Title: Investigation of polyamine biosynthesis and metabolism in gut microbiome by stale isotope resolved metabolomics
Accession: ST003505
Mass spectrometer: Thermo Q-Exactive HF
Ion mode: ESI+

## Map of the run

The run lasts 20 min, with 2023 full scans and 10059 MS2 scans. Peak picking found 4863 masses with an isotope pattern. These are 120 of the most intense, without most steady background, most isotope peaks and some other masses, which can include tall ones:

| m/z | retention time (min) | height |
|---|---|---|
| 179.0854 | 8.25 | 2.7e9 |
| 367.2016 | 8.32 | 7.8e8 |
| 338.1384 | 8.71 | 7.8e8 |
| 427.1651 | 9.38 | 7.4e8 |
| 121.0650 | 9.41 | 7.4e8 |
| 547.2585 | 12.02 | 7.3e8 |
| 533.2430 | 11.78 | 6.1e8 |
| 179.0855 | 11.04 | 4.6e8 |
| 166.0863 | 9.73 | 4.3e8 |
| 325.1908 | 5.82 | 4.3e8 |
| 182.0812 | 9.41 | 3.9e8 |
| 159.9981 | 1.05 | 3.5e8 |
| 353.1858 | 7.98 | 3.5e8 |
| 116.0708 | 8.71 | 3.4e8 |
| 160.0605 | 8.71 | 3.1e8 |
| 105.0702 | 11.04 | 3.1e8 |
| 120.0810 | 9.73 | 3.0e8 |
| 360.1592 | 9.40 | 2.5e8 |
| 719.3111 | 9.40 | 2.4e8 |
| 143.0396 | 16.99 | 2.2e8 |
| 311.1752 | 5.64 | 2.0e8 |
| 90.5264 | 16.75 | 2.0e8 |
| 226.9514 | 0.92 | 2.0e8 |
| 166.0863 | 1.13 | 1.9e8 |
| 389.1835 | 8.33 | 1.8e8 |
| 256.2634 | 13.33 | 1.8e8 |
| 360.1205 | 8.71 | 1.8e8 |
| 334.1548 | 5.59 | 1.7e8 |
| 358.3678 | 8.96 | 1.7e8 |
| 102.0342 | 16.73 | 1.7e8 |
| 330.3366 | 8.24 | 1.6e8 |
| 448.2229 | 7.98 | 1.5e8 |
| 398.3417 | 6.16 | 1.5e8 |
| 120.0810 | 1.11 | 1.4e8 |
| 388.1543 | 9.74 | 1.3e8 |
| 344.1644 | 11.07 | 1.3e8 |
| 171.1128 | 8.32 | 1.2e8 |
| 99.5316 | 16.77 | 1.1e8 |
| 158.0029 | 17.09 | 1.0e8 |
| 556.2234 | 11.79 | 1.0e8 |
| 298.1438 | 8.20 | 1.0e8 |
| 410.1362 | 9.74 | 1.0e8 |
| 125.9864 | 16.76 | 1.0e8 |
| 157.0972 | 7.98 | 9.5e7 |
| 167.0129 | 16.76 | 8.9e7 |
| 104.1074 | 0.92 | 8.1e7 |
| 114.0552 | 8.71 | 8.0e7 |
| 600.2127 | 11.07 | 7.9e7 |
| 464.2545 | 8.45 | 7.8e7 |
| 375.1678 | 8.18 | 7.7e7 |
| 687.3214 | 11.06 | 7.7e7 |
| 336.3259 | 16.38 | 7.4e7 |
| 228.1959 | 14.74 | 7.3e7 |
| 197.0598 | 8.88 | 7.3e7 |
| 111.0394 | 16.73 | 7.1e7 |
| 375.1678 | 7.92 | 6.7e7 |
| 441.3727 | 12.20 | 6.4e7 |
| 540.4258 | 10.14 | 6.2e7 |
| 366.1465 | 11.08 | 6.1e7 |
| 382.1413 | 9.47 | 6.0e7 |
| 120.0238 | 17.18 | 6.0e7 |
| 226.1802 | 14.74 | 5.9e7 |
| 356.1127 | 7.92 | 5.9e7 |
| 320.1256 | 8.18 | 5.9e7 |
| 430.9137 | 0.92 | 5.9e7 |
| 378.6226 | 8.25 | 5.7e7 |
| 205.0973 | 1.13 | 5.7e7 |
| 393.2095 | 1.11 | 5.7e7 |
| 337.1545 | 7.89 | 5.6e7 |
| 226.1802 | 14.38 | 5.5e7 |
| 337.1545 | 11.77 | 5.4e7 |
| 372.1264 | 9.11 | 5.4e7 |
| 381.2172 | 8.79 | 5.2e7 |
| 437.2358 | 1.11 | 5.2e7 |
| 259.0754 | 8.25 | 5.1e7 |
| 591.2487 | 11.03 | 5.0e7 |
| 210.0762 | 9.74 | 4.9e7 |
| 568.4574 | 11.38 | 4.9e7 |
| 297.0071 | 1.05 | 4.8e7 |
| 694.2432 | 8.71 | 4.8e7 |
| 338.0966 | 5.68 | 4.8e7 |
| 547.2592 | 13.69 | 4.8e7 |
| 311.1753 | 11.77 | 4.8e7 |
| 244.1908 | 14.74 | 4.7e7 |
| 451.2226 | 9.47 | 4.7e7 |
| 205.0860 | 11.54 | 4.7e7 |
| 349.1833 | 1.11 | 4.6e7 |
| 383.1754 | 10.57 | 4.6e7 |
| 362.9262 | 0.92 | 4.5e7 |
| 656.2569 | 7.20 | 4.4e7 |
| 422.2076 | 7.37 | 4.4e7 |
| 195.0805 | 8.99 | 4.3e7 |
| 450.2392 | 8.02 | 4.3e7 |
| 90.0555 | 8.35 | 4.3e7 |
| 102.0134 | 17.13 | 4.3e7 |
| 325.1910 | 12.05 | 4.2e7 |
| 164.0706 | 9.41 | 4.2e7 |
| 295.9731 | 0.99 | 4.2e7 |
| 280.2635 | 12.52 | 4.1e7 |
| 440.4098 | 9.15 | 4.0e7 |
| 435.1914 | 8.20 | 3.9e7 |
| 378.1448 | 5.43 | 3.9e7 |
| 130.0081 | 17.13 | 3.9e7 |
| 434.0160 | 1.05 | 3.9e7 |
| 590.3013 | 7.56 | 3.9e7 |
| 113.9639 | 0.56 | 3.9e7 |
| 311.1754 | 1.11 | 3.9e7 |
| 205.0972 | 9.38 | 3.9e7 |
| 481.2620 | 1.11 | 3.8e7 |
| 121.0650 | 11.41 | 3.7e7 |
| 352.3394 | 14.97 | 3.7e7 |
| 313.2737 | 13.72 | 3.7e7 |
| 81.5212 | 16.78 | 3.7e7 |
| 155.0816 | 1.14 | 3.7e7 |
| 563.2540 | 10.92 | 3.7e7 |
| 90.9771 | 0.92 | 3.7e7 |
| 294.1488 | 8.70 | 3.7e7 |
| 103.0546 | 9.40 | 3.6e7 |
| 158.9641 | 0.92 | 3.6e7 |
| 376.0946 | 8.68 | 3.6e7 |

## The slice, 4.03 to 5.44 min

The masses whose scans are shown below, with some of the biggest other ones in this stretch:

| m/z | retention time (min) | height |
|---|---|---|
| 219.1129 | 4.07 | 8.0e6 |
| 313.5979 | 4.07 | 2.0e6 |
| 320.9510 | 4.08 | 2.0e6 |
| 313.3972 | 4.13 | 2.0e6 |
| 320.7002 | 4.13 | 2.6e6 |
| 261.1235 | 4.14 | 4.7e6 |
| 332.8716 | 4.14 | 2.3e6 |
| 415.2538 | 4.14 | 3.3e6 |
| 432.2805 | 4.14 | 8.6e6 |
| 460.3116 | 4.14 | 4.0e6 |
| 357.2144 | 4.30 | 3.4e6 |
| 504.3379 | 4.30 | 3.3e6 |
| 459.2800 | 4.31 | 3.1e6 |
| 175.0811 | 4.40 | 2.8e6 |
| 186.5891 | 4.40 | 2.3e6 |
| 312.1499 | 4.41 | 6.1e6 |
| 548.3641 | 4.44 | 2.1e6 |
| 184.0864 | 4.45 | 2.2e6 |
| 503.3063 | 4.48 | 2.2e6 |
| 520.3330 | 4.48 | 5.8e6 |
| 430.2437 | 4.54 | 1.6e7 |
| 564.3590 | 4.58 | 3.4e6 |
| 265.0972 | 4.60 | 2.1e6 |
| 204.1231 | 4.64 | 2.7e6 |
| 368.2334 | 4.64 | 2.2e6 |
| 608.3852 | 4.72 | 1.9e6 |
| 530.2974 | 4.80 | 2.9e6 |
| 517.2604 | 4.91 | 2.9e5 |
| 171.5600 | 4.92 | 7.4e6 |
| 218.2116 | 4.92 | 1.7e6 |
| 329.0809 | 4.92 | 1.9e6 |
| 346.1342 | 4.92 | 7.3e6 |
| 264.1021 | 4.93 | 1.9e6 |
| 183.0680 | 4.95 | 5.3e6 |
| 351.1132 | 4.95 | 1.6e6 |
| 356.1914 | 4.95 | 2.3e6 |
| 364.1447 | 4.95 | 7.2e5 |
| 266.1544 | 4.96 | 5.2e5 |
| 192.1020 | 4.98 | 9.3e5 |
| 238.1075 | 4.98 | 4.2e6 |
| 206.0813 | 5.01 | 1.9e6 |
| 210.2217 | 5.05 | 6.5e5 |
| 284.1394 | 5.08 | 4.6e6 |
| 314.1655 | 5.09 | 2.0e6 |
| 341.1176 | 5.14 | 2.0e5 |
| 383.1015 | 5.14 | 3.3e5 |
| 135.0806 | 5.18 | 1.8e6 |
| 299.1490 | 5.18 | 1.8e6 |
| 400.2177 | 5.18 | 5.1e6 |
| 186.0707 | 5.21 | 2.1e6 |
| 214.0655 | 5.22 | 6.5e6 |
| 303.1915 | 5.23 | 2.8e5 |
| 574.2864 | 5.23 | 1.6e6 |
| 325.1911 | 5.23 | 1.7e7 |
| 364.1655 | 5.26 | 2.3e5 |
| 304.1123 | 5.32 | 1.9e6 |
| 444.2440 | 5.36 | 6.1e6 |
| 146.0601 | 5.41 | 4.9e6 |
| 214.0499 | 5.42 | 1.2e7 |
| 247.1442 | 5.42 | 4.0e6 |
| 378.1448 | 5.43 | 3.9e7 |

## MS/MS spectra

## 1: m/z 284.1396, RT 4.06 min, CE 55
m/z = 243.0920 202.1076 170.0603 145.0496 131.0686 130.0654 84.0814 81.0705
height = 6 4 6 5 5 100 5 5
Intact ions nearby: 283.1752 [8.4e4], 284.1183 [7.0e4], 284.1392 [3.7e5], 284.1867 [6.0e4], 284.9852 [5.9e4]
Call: cyclo(L-Trp-L-Pro), O=C1NC(Cc2c[nH]c3ccccc23)C(=O)N2CCCC12 or a close isomer (C16H17N3O2, [M+H]+). Estimated probability 0.93.
Peak assignments:
  81.0705: C6H9+
  84.0814: C5H10N+
  130.0654: C9H8N+ (loss of C7H10N2O2)
  170.0603: C11H8NO+ (loss of C5H10N2O)

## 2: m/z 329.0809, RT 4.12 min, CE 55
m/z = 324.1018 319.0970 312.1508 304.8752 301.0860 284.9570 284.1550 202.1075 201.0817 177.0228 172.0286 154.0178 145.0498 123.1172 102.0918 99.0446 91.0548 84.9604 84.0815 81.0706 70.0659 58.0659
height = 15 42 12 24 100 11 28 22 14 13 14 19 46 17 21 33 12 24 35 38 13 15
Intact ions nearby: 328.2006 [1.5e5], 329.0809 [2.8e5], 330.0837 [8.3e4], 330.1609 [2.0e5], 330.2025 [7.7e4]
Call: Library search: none. No confident formula. Losses from the precursor: CO to 301.0860. By mass alone: 145.0498 C6H9O4+, 123.1172 C9H15+, 102.0918 C5H12NO+, 99.0446 C5H7O2+, 91.0548 C7H7+, 84.0815 C5H10N+, 81.0706 C6H9+. Possible markers: 84.0815 (lysine or pipecolate immonium).

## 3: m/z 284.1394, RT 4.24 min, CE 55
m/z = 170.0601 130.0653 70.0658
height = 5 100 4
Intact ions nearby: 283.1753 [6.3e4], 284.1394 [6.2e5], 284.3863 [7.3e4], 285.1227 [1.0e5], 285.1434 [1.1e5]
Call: C16H17N3O2, seen as [M+H]+. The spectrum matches cyclo(L-Trp-L-Pro), O=C1NC(Cc2c[nH]c3ccccc23)C(=O)N2CCCC12 (MSI level 2).
Peak assignments:
  130.0653: C9H8N+ indolylmethyl (quinolinium)
  170.0601: C11H8NO+ (loss of C5H10N2O)

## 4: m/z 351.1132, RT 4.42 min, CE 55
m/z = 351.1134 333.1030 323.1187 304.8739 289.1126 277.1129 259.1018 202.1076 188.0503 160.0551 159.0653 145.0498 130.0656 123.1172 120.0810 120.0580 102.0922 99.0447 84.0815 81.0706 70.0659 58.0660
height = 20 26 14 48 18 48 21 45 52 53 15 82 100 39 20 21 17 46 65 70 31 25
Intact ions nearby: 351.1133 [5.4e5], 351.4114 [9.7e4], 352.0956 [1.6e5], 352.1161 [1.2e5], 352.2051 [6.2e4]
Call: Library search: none. No confident formula. Losses from the precursor: H2O to 333.1030, CO to 323.1187, C2H2O3 to 277.1129. By mass alone: 145.0498 C6H9O4+, 130.0656 C9H8N+, 123.1172 C9H15+, 120.0810 C8H10N+, 102.0922 C5H12NO+, 99.0447 C5H7O2+, 84.0815 C5H10N+, 81.0706 C6H9+. Possible markers: 130.0656 (indole methylene), 120.0810 (phenylalanine immonium), 84.0815 (lysine or pipecolate immonium).

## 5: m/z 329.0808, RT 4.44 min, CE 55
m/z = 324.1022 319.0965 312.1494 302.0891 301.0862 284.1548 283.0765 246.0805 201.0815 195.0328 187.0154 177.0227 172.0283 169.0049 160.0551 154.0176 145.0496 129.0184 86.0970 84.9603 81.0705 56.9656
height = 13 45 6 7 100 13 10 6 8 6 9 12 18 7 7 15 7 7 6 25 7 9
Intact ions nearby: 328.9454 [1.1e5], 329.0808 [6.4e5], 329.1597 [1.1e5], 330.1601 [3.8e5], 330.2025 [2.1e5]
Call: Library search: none. No confident formula. Losses from the precursor: CO to 301.0862, CH2O2 to 283.0765. By mass alone: 129.0184 C5H5O4+, 86.0970 C5H12N+, 81.0705 C6H9+.

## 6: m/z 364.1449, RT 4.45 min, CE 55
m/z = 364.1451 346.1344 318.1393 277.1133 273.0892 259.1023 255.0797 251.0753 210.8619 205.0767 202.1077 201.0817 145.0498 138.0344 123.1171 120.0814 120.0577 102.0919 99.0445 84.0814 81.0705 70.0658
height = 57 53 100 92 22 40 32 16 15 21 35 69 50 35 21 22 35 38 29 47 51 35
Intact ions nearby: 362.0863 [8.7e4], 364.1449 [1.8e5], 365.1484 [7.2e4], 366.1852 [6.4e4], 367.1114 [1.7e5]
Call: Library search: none. No confident formula. Losses from the precursor: H2O to 346.1344. By mass alone: 145.0498 C6H9O4+, 123.1171 C9H15+, 120.0814 C8H10N+, 102.0919 C5H12NO+, 99.0445 C5H7O2+, 84.0814 C5H10N+, 81.0705 C6H9+, 70.0658 C4H8N+. Possible markers: 120.0814 (phenylalanine immonium), 84.0814 (lysine or pipecolate immonium), 70.0658 (proline immonium).

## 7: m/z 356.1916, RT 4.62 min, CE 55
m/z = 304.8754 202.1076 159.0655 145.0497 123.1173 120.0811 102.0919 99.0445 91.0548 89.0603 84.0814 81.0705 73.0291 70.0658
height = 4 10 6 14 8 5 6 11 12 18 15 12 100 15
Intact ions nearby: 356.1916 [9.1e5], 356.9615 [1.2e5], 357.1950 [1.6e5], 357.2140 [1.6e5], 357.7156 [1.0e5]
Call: Tentative composition C14H30NO9+. Estimated probability 0.55.
Peak assignments:
  73.0291: C3H5O2+
  81.0705: C6H9+
  89.0603: C4H9O2+
  91.0548: C7H7+
  99.0445: C5H7O2+
  123.1173: C9H15+
  145.0497: C6H9O4+
  159.0655: C7H11O4+

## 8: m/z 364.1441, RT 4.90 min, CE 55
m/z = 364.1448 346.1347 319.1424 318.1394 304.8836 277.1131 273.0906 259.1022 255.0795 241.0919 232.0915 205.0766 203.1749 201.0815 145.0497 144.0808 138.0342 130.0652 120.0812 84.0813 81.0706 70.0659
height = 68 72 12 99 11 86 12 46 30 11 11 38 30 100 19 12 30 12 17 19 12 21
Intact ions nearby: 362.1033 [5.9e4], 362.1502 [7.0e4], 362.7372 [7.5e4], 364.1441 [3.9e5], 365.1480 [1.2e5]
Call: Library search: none. No confident formula. Losses from the precursor: H2O to 346.1347, CH2O2 to 318.1394. By mass alone: 130.0652 C9H8N+, 120.0812 C8H10N+, 84.0813 C5H10N+, 81.0706 C6H9+, 70.0659 C4H8N+. Possible markers: 120.0812 (phenylalanine immonium), 84.0813 (lysine or pipecolate immonium), 70.0659 (proline immonium).

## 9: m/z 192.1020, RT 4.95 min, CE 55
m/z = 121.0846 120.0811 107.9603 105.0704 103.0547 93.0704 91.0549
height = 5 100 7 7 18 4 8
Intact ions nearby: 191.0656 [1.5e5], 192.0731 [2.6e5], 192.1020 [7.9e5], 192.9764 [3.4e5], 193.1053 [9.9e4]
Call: Ion formula C11H14NO2+; adduct and structure open. Estimated probability 0.99.
Peak assignments:
  91.0549: C7H7+ (loss of C4H7NO2)
  93.0704: C7H9+ (loss of C4H5NO2)
  103.0547: C8H7+ (loss of C3H7NO2)
  105.0704: C8H9+ (loss of C3H5NO2)
  120.0811: C8H10N+ (loss of C3H4O2)

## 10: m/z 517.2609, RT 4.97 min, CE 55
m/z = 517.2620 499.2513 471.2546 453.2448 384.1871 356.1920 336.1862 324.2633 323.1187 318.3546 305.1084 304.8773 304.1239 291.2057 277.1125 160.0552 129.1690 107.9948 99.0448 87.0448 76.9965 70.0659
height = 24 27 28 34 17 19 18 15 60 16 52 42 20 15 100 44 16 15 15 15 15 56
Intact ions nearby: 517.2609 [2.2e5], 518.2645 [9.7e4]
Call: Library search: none. No confident formula. Losses from the precursor: H2O to 499.2513. By mass alone: 99.0448 C5H7O2+, 87.0448 C4H7O2+.

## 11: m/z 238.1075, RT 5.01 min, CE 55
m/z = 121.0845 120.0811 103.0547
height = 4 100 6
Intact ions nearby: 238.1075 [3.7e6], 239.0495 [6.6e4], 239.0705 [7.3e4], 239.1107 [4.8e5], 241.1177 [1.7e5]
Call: Likely formula C12H15NO4 ([M+H]+, ion C12H16NO4+). Estimated probability 0.99. Likely class: Carboxylic acids and derivatives.
Possible structures for C12H15NO4 [M+H]+ (probability):
  6% N-lactoyl-phenylalanine, CC(O)C(=O)NC(Cc1ccccc1)C(=O)O
  4% 2-[(2S)-2-amino-3-phenylpropanoyl]oxypropanoic acid, CC(OC(=O)C(N)Cc1ccccc1)C(=O)O
  90% not listed
Peak assignments:
  103.0547: C8H7+ (loss of C4H9NO4)
  120.0811: C8H10N+ (loss of C4H6O4)

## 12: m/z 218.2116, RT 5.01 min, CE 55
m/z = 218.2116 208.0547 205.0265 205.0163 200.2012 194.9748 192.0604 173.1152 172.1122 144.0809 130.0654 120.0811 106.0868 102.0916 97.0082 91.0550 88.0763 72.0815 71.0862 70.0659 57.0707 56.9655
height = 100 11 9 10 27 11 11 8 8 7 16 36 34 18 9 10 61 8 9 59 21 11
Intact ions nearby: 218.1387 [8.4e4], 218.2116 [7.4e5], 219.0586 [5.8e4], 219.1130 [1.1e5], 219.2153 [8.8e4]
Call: Ion formula C12H28NO2+; adduct and structure open. Estimated probability 0.97.
Possible structures (probability):
  33% 2-[2-hydroxyethyl(octyl)amino]ethanol, CCCCCCCCN(CCO)CCO as [M+H]+
  31% Dodecanoic acid, CCCCCCCCCCCC(=O)O as [M+NH4]+
  36% not listed
Peak assignments:
  57.0707: C4H9+ (loss of C8H19NO2)
  70.0659: C4H8N+
  71.0862: C5H11+ (loss of C7H17NO2)
  72.0815: C4H10N+ (loss of C8H18O2)
  88.0763: C4H10NO+ (loss of C8H18O)
  102.0916: C5H12NO+ (loss of C7H16O)
  106.0868: C4H12NO2+ (loss of C8H16)
  200.2012: C12H26NO+ (loss of H2O)
  218.2116: precursor

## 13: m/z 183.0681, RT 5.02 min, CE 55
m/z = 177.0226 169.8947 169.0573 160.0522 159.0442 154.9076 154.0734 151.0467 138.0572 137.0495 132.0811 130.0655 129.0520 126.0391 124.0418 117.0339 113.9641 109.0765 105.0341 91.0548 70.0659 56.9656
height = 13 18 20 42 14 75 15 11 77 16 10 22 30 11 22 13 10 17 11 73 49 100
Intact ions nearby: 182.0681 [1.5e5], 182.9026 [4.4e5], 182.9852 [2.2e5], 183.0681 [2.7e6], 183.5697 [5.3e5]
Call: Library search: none. No confident formula. By mass alone: 132.0811 C9H10N+, 130.0655 C9H8N+, 109.0765 C6H9N2+, 91.0548 C7H7+. Possible markers: 130.0655 (indole methylene), 91.0548 (benzyl or tropylium).

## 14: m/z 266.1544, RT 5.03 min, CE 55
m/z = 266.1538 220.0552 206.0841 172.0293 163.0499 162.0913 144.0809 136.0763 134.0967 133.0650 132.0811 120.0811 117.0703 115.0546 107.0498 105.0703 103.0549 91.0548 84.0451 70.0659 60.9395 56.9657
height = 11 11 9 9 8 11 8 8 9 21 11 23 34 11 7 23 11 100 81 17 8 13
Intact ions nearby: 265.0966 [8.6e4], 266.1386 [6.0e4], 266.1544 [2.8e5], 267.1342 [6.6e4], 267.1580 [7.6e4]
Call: Tentative composition C18H20NO+. Estimated probability 0.57.
Peak assignments:
  70.0659: C4H8N+ (loss of C14H12O)
  84.0451: C4H6NO+ (loss of C14H14)
  91.0548: C7H7+ (loss of C11H13NO)
  103.0549: C8H7+ (loss of C10H13NO)
  105.0703: C8H9+ (loss of C10H11NO)
  107.0498: C7H7O+ (loss of C11H13N)
  115.0546: C9H7+ (loss of C9H13NO)
  117.0703: C9H9+ (loss of C9H11NO)
  120.0811: C8H10N+ (loss of C10H10O)
  132.0811: C9H10N+ (loss of C9H10O)
  133.0650: C9H9O+ (loss of C9H11N)
  134.0967: C9H12N+ (loss of C9H8O)
  136.0763: C8H10NO+ (loss of C10H10)
  144.0809: C10H10N+ (loss of C8H10O)
  162.0913: C10H12NO+ (loss of C8H8)
  266.1538: precursor

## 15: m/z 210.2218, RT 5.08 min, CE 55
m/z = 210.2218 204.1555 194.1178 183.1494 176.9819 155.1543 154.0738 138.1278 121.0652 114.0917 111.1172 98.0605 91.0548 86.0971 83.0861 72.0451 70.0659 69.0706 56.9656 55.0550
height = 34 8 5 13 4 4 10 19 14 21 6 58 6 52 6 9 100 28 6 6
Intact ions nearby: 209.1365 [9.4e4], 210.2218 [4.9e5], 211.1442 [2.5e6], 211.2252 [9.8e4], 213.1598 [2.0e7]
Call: Likely formula C14H27N ([M+H]+, ion C14H28N+). Estimated probability 0.71.
Peak assignments:
  55.0550: C4H7+ (loss of C10H21N)
  69.0706: C5H9+ (loss of C9H19N)
  70.0659: C4H8N+ (loss of C10H20)
  83.0861: C6H11+ (loss of C8H17N)
  86.0971: C5H12N+ (loss of C9H16)
  111.1172: C8H15+ (loss of C6H13N)
  138.1278: C9H16N+ (loss of C5H12)
  210.2218: precursor

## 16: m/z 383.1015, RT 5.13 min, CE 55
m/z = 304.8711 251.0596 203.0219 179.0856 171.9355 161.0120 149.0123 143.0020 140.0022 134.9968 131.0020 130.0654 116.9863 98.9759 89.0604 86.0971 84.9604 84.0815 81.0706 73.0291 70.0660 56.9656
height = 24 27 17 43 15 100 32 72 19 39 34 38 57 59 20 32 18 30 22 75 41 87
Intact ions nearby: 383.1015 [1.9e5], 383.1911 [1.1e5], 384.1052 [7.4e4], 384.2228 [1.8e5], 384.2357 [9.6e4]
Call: Tentative composition C21H16N2NaO4+. This ion alone may not settle the call.

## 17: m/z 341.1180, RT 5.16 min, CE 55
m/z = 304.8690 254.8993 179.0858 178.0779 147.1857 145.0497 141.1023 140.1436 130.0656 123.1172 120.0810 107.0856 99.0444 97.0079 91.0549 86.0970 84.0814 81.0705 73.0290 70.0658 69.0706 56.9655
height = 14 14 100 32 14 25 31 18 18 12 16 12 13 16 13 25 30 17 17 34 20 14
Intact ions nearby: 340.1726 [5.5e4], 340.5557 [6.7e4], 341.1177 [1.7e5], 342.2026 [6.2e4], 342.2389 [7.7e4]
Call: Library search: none. No confident formula. By mass alone: 141.1023 C7H13N2O+, 140.1436 C9H18N+, 130.0656 C9H8N+, 123.1172 C9H15+, 120.0810 C8H10N+, 107.0856 C8H11+, 99.0444 C5H7O2+, 91.0549 C7H7+, 86.0970 C5H12N+, 84.0814 C5H10N+, 81.0705 C6H9+, 73.0290 C3H5O2+, 70.0658 C4H8N+, 69.0706 C5H9+. Possible markers: 130.0656 (indole methylene), 120.0810 (phenylalanine immonium), 86.0970 (leucine or isoleucine immonium).

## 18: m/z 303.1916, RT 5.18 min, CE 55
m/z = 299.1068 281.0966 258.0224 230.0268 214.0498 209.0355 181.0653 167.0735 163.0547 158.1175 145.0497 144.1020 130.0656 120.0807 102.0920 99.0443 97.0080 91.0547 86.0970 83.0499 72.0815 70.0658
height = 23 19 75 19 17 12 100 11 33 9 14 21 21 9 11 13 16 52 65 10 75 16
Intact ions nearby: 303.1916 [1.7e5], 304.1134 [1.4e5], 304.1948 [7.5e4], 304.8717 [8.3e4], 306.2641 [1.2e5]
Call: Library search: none. No confident formula. By mass alone: 145.0497 C6H9O4+, 102.0920 C5H12NO+, 99.0443 C5H7O2+, 91.0547 C7H7+, 86.0970 C5H12N+, 83.0499 C5H7O+, 72.0815 C4H10N+, 70.0658 C4H8N+. Possible markers: 91.0547 (benzyl or tropylium), 86.0970 (leucine or isoleucine immonium), 70.0658 (proline immonium).

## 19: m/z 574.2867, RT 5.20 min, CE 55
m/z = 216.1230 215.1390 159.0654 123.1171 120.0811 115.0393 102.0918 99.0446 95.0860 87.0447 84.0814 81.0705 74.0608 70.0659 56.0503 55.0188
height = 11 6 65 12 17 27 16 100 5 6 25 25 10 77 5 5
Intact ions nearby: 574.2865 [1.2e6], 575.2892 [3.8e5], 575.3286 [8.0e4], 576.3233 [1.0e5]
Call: Tentative composition C27H44NO12+. This scan alone may not settle the call. Estimated probability 0.86.
Peak assignments:
  55.0188: C3H3O+
  81.0705: C6H9+
  87.0447: C4H7O2+
  95.0860: C7H11+
  99.0446: C5H7O2+
  115.0393: C5H7O3+
  123.1171: C9H15+
  159.0654: C7H11O4+
  216.1230: C10H18NO4+

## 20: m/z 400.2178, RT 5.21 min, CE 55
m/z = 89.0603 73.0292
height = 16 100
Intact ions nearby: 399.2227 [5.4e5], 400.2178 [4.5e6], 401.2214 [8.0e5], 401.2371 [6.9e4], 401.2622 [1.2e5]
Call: Tentative composition C16H34NO10+. Estimated probability 0.65.
Possible structures for C16H30O10 [M+NH4]+ (probability):
  38% O=C(O)CCOCCOCCOCCOCCOCCOCCC(=O)O
  3% O=COCCOCCOCCOCCOCCOCCOCCOC=O (in silico)
  59% not listed
Peak assignments:
  73.0292: C3H5O2+
  89.0603: C4H9O2+

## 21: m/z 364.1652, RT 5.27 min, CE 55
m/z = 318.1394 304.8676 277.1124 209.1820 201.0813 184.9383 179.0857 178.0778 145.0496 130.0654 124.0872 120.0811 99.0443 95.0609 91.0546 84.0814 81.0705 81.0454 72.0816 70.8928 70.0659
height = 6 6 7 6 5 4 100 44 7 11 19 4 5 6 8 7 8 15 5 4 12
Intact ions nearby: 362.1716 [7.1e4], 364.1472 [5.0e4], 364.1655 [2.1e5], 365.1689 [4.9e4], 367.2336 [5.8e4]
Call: Tentative composition C21H22N3O3+. This ion alone may not settle the call. Estimated probability 0.68.
Peak assignments:
  70.0659: C4H8N+
  72.0816: C4H10N+
  81.0454: C4H5N2+
  81.0705: C6H9+
  84.0814: C5H10N+
  91.0546: C7H7+
  95.0609: C5H7N2+
  99.0443: C5H7O2+
  120.0811: C8H10N+
  124.0872: C6H10N3+
  130.0654: C9H8N+
  178.0778: C14H10+•
  179.0857: C14H11+ (loss of C7H11N3O3)

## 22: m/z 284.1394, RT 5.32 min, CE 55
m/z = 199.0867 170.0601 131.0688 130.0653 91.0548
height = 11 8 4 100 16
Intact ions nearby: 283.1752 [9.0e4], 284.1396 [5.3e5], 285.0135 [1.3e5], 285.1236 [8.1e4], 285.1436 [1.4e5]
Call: Level 3: C16H17N3O2 | [M+H]+ | cyclo(L-Trp-L-Pro) or isomer | O=C1NC(Cc2c[nH]c3ccccc23)C(=O)N2CCCC12.
Peak assignments:
  91.0548: C7H7+ (loss of C9H11N3O2)
  130.0653: C9H8N+ (loss of C7H10N2O2)
  170.0601: C11H8NO+ (loss of C5H10N2O)

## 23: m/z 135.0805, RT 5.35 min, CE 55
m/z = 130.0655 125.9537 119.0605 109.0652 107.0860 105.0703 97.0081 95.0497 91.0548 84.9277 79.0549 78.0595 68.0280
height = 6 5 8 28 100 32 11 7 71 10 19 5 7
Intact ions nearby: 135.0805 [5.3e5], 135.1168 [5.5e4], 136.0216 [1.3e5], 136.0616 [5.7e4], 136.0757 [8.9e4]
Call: Ion formula C9H11O+; adduct and structure open. Estimated probability 1.00. Likely class: Benzene and substituted derivatives.
Peak assignments:
  79.0549: C6H7+ (loss of C3H4O)
  91.0548: C7H7+ (loss of C2H4O)
  95.0497: C6H7O+ (loss of C3H4)
  105.0703: C8H9+ (loss of CH2O)
  107.0860: C8H11+ (loss of CO)
  109.0652: C7H9O+ (loss of C2H2)

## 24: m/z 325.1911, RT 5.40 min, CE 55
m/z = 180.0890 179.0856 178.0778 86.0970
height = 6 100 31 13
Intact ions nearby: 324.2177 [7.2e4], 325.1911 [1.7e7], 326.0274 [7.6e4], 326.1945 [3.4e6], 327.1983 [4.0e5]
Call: Ion formula C20H25N2O2+; adduct and structure open. Estimated probability 1.00.
Peak assignments:
  86.0970: C5H12N+
  178.0778: C14H10+•
  179.0856: C14H11+ (loss of C6H14N2O2)

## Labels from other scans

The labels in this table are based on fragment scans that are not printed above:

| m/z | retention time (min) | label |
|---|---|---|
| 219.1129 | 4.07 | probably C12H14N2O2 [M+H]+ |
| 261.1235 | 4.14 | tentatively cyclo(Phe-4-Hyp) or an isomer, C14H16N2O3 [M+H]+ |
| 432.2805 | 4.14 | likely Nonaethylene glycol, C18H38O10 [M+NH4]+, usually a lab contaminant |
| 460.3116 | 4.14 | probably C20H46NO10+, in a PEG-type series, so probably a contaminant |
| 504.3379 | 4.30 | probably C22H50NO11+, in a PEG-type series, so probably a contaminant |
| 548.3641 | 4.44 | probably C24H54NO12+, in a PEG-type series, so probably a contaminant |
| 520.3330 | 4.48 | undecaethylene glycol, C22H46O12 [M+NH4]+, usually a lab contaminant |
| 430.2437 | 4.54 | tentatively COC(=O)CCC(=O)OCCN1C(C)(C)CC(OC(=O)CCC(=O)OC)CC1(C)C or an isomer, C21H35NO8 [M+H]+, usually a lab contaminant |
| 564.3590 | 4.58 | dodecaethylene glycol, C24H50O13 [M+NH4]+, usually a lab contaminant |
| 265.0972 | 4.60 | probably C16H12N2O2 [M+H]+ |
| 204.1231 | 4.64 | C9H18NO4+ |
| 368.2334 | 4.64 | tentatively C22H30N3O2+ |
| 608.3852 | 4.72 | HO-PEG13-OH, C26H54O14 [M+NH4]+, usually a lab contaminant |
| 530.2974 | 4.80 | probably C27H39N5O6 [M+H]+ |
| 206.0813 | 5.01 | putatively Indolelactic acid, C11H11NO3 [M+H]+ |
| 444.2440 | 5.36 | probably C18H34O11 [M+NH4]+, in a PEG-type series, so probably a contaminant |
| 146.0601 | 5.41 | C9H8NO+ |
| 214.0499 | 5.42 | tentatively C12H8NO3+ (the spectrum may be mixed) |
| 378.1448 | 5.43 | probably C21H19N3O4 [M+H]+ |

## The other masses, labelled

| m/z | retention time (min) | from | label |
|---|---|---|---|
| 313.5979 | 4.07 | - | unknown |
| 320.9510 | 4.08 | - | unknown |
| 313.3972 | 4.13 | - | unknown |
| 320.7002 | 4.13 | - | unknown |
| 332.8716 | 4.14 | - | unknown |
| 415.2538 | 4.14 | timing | probably [M+H]+ of the molecule that gives 432.2805 (likely Nonaethylene glycol), usually a lab contaminant |
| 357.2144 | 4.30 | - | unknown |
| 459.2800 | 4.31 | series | probably an ethoxylated polymer, one of a series 44.026 Da apart in neutral mass |
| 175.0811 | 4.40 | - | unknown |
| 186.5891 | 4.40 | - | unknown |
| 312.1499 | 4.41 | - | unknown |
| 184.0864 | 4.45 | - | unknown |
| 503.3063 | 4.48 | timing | probably [M+H]+ of the molecule that gives 520.3330 (undecaethylene glycol), usually a lab contaminant |
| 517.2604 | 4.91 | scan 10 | unknown |
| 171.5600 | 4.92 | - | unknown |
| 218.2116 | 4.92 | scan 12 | C12H28NO2+ |
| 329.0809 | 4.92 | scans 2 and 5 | unknown |
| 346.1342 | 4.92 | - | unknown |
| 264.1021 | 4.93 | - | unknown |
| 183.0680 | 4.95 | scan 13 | unknown |
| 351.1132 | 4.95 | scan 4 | unknown |
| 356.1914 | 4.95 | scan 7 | tentatively C14H30NO9+, in a PEG-type series, so probably a contaminant |
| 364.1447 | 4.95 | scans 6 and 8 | unknown |
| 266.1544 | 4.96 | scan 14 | tentatively C18H20NO+ |
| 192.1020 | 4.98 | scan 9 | C11H14NO2+ |
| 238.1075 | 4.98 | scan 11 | probably C12H15NO4 [M+H]+ |
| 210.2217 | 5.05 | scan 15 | probably C14H27N [M+H]+ |
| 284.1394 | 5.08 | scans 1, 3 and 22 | cyclo(L-Trp-L-Pro) or an isomer, C16H17N3O2 [M+H]+ |
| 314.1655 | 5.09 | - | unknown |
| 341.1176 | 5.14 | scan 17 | unknown |
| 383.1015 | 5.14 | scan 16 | tentatively C21H16N2NaO4+ |
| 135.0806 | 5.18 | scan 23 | C9H11O+ |
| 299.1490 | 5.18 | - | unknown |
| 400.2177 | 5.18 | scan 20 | tentatively C16H34NO10+, in a PEG-type series, so probably a contaminant |
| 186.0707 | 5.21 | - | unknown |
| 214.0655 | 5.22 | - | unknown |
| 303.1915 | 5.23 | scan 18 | unknown |
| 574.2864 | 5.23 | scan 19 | tentatively C27H44NO12+ |
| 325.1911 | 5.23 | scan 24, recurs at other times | C20H25N2O2+ (perhaps background, or a peak's tail) |
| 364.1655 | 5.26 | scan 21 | tentatively C21H22N3O3+ |
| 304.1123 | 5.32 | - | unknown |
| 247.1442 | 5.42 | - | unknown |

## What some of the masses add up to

- At 4.14 min, 2 masses probably come from one molecule, likely Nonaethylene glycol (C18H38O10), usually a lab contaminant: 432.2805 [M+NH4]+ and 415.2538 [M+H]+.
- At 4.48 min, 2 masses probably come from one molecule, undecaethylene glycol (C22H46O12), usually a lab contaminant: 520.3330 [M+NH4]+ and 503.3063 [M+H]+.